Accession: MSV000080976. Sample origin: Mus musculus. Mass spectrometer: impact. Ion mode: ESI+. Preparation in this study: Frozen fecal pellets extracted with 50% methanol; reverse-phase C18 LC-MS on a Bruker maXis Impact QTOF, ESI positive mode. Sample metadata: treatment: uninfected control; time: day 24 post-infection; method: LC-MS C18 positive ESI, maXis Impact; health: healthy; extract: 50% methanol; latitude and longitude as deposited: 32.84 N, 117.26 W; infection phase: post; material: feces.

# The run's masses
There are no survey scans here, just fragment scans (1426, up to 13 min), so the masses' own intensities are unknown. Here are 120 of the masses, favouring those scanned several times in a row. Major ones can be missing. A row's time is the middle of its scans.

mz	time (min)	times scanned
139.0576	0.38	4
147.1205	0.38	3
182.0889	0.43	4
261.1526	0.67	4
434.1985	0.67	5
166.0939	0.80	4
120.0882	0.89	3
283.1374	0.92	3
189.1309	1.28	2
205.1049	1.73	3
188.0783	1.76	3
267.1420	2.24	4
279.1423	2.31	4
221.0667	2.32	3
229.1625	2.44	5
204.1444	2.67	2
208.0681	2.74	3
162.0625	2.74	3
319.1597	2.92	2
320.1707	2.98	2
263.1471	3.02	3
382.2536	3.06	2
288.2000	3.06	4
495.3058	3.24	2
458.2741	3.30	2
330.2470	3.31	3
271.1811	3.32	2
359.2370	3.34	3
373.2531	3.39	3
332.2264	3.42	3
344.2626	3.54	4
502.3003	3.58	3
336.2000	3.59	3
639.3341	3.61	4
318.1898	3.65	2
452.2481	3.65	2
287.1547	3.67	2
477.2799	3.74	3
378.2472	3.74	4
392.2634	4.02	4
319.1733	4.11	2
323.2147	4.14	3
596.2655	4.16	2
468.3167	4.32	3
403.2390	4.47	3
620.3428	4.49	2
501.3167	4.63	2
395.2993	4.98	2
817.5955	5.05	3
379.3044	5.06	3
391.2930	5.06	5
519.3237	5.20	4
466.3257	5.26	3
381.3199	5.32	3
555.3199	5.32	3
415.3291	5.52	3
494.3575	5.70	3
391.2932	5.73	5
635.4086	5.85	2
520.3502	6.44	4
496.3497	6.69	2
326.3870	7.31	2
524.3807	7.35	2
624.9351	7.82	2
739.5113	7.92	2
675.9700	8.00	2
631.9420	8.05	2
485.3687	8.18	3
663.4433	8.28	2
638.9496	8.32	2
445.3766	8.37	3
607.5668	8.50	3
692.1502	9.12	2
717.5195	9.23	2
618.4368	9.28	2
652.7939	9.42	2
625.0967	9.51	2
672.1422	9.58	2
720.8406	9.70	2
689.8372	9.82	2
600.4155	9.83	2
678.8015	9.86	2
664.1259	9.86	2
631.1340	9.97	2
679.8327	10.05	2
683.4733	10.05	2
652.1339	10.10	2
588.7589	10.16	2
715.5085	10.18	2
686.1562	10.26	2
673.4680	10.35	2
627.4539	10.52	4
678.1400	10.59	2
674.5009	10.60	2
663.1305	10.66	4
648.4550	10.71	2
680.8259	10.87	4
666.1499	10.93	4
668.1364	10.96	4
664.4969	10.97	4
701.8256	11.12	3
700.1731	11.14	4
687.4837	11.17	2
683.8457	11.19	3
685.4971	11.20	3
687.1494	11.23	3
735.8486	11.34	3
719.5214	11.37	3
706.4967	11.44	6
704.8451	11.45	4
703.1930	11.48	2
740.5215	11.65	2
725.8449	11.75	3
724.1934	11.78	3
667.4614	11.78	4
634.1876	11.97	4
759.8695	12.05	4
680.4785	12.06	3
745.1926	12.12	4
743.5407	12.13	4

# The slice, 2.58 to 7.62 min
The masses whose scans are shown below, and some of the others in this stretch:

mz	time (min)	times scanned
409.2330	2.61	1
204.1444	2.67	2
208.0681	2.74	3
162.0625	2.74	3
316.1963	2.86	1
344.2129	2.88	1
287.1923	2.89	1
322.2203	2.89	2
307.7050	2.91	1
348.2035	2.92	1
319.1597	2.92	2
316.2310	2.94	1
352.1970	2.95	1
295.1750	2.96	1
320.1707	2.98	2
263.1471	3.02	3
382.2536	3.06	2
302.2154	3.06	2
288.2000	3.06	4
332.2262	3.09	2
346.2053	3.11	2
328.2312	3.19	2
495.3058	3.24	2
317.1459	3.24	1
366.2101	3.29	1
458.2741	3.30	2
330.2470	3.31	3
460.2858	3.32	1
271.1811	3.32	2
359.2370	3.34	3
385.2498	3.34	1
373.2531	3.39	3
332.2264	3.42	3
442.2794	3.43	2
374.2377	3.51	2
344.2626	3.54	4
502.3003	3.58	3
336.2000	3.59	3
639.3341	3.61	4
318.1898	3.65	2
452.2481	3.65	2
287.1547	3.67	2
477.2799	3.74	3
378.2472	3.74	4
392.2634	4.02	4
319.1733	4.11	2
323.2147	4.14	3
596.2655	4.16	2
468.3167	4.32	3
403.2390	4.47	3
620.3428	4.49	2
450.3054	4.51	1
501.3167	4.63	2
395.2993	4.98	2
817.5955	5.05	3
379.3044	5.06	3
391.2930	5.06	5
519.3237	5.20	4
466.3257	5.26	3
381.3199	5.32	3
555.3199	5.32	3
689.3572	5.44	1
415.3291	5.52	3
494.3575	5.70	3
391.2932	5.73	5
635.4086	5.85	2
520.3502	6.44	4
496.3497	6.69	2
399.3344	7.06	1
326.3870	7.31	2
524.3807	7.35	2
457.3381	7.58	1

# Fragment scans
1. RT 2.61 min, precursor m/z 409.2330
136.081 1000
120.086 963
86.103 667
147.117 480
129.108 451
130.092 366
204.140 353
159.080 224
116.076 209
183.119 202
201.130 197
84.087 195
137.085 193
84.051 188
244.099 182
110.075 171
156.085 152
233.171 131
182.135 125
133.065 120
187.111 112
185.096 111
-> No confident match or formula.

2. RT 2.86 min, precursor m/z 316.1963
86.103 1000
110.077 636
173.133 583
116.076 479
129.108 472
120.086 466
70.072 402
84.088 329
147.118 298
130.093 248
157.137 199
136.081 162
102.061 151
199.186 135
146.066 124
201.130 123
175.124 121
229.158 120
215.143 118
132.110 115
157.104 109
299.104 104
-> Not annotated.

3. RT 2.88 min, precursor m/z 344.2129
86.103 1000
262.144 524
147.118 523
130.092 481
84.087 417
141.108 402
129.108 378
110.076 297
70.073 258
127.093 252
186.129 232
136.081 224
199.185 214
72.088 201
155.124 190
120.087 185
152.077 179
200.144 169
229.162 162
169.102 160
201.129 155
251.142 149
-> Low-mass fragments fit 147.118 C11H15+.

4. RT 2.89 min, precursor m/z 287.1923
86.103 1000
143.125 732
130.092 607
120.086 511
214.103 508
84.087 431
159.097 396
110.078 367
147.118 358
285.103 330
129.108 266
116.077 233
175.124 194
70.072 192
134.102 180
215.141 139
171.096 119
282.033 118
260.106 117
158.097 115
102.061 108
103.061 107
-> Not annotated.

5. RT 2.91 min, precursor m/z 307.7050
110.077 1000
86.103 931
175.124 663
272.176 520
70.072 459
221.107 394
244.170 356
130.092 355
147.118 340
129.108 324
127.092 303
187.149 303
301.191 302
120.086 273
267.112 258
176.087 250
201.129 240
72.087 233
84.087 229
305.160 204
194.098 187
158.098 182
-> Not annotated.

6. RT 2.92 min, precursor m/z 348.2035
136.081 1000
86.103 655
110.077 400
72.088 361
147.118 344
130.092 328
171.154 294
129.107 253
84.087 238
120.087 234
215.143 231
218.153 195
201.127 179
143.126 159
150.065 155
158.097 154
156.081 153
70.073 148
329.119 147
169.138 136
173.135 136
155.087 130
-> Low-mass fragments fit 155.087 C12H11+, 147.118 C11H15+.

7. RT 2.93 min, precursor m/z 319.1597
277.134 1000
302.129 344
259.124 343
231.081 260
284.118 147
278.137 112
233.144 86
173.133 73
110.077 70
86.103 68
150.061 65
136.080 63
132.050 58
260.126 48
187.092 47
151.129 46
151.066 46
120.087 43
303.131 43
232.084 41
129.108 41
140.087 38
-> Reads as metal adduct ion.

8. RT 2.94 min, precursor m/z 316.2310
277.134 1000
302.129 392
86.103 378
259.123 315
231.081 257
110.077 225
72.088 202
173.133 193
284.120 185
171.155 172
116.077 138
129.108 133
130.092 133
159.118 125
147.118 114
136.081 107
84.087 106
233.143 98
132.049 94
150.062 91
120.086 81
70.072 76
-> Low-mass fragments fit 159.118 C12H15+, 147.118 C11H15+.

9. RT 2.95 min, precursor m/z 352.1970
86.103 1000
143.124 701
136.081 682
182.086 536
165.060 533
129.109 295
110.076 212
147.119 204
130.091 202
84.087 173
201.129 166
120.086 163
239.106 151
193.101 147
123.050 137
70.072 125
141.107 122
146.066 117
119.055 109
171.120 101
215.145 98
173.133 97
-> Unknown.

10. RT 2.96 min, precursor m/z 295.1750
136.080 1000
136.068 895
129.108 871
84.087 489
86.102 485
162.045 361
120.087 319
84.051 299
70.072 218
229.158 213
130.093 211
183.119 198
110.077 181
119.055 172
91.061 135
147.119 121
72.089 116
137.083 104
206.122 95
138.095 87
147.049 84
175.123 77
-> Low-mass fragments fit 147.119 C11H15+.

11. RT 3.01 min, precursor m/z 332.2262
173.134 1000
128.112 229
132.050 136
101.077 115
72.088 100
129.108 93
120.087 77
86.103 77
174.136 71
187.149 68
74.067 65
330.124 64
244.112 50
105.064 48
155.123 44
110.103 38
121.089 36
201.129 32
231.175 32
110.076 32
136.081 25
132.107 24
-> Ion formula probably C20H30NO3+. This spectrum alone may not be enough to confirm it.
Peak formulas, by exact mass: 173.134 = C13H17+ | 187.149 = C14H19+

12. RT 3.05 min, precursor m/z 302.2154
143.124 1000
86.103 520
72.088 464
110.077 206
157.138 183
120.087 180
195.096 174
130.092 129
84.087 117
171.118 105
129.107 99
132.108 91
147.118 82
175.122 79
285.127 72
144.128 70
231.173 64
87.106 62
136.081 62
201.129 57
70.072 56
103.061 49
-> Low-mass fragments fit 171.118 C13H15+, 147.118 C11H15+.

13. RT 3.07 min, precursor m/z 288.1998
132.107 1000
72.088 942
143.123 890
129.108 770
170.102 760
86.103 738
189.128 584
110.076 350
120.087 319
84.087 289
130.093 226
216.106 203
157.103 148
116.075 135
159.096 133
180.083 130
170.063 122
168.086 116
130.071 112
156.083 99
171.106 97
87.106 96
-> Low-mass fragments fit 156.083 C11H10N+.

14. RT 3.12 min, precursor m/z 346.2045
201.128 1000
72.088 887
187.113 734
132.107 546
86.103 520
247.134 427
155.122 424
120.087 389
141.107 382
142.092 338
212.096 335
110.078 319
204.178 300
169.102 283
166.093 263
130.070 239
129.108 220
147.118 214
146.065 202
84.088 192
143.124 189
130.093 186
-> Losses from the precursor: C8H13NO5 to 143.124. Low-mass fragments fit 147.118 C11H15+.

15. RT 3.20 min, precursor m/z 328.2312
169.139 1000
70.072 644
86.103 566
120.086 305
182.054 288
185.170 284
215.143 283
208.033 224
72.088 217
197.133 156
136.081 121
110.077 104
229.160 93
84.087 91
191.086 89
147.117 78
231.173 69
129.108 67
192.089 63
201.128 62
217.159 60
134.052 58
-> Ion formula probably C14H34NO7+. This spectrum alone may not be enough to confirm it. Much of the strong signal is not assigned to this ion.

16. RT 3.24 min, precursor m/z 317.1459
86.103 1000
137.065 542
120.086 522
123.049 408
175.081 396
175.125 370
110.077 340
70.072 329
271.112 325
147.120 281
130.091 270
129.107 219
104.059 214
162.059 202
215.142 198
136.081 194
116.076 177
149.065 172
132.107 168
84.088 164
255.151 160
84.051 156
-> Ion formula probably C15H22N2NaO4+. This ion alone may not settle the call. Much of the strong signal is not assigned to this ion.

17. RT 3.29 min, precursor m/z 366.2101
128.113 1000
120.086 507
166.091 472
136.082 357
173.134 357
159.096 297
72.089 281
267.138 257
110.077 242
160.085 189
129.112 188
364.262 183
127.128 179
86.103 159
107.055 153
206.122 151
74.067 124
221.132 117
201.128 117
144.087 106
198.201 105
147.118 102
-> Low-mass fragments fit 173.134 C13H17+, 147.118 C11H15+.

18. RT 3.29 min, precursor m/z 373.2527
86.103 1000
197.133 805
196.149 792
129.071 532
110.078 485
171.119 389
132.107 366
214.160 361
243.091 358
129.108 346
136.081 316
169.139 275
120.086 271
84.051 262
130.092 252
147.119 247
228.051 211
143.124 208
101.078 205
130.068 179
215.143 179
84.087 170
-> Low-mass fragments fit 171.119 C13H15+, 129.071 C10H9+.

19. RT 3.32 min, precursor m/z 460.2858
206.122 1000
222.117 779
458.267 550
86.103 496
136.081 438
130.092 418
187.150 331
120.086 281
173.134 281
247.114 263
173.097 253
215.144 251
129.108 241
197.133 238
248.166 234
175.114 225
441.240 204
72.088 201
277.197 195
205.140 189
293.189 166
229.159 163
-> Low-mass fragments fit 173.134 C13H17+.

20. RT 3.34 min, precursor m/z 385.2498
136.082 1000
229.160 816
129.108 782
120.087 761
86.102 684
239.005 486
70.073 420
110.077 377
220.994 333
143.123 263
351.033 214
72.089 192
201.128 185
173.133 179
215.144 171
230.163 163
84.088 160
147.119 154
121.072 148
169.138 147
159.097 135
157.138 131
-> Ion formula probably C18H33N4O5+. This scan alone may not settle the call. Much of the strong signal is not assigned to this ion.

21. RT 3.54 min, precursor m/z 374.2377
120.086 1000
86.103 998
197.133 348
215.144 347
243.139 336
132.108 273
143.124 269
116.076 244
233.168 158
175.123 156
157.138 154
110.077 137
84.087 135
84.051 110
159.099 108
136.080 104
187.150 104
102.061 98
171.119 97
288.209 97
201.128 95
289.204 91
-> Low-mass fragments fit 171.119 C13H15+.

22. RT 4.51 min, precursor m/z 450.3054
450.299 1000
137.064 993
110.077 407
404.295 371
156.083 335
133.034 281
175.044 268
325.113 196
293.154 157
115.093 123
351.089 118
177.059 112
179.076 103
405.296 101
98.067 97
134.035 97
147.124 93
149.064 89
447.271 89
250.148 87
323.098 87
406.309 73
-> Low-mass fragments fit 156.083 C11H10N+, 147.124 C5H15N4O+.

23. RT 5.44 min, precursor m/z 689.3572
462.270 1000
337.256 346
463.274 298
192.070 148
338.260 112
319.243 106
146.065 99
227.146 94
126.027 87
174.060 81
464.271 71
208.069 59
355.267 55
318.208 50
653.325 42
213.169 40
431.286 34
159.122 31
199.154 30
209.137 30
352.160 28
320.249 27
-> Ion formula probably C36H53N2O9S+.
Peak formulas, by exact mass: 146.065 = C6H12NOS+ | 174.060 = C7H12NO2S+ | 192.070 = C7H14NO3S+ | 318.208 = C19H28NO3+ | 653.325 = C36H49N2O7S+
Structure candidates for C36H52N2O9S [M+H]+, most likely first: CC(CCC(=O)NCCS(=O)(=O)O)C1CCC2C3C(O)CC4CC(OC(=O)CC5C(=O)Nc6ccccc65)CCC4(C)C3CC(O)C12C (in silico), p=16% | something else, p=84%

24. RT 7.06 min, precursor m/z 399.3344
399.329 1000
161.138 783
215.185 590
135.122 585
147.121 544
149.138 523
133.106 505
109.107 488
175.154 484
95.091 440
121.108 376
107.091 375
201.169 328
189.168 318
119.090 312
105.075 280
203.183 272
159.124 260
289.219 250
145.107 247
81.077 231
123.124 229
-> Low-mass fragments fit 159.124 C6H15N4O+.

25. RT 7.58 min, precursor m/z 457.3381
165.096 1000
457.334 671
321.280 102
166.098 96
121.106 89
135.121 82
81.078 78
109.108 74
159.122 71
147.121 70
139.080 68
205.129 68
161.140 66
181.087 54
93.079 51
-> Ion formula probably C29H45O4+. This scan alone may not settle the call. Much of the strong signal is not assigned to this ion.

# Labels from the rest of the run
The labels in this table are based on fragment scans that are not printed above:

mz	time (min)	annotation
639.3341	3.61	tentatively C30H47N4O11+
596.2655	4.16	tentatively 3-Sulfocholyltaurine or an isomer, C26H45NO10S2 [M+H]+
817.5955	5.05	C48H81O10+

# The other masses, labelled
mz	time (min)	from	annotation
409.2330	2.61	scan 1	no label
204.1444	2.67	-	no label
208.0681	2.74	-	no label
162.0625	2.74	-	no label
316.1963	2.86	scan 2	no label
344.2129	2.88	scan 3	no label
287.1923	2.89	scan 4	no label
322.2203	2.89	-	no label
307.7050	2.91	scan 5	no label
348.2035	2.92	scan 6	no label
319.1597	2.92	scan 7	probably a metal adduct ion
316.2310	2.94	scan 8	no label
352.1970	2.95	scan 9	no label
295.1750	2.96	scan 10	no label
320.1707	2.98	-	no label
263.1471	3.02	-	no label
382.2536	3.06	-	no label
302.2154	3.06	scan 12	no label
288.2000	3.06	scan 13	no label
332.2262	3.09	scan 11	tentatively C20H30NO3+
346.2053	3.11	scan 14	no label
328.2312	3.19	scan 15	tentatively C14H34NO7+ (the spectrum may be mixed)
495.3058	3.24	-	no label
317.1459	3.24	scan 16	tentatively C15H22N2NaO4+ (the spectrum may be mixed)
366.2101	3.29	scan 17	no label
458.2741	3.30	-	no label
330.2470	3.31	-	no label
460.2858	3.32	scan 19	no label
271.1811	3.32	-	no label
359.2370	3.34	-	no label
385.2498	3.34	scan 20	tentatively C18H33N4O5+ (the spectrum may be mixed)
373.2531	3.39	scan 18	no label
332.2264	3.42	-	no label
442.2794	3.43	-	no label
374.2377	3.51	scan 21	no label
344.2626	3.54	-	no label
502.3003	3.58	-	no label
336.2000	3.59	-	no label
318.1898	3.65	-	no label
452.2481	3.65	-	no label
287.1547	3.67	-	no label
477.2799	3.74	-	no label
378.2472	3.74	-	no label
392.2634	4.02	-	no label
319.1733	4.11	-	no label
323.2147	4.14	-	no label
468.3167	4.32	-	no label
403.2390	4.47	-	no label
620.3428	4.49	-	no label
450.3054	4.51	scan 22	no label
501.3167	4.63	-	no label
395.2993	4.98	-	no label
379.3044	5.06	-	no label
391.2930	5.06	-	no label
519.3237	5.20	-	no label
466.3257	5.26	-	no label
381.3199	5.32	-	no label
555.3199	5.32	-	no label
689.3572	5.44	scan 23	tentatively C36H53N2O9S+
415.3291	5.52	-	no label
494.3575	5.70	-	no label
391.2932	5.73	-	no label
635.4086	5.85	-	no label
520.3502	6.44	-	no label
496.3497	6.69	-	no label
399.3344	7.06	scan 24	no label
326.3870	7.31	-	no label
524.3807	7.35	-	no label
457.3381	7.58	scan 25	tentatively C29H45O4+ (the spectrum may be mixed)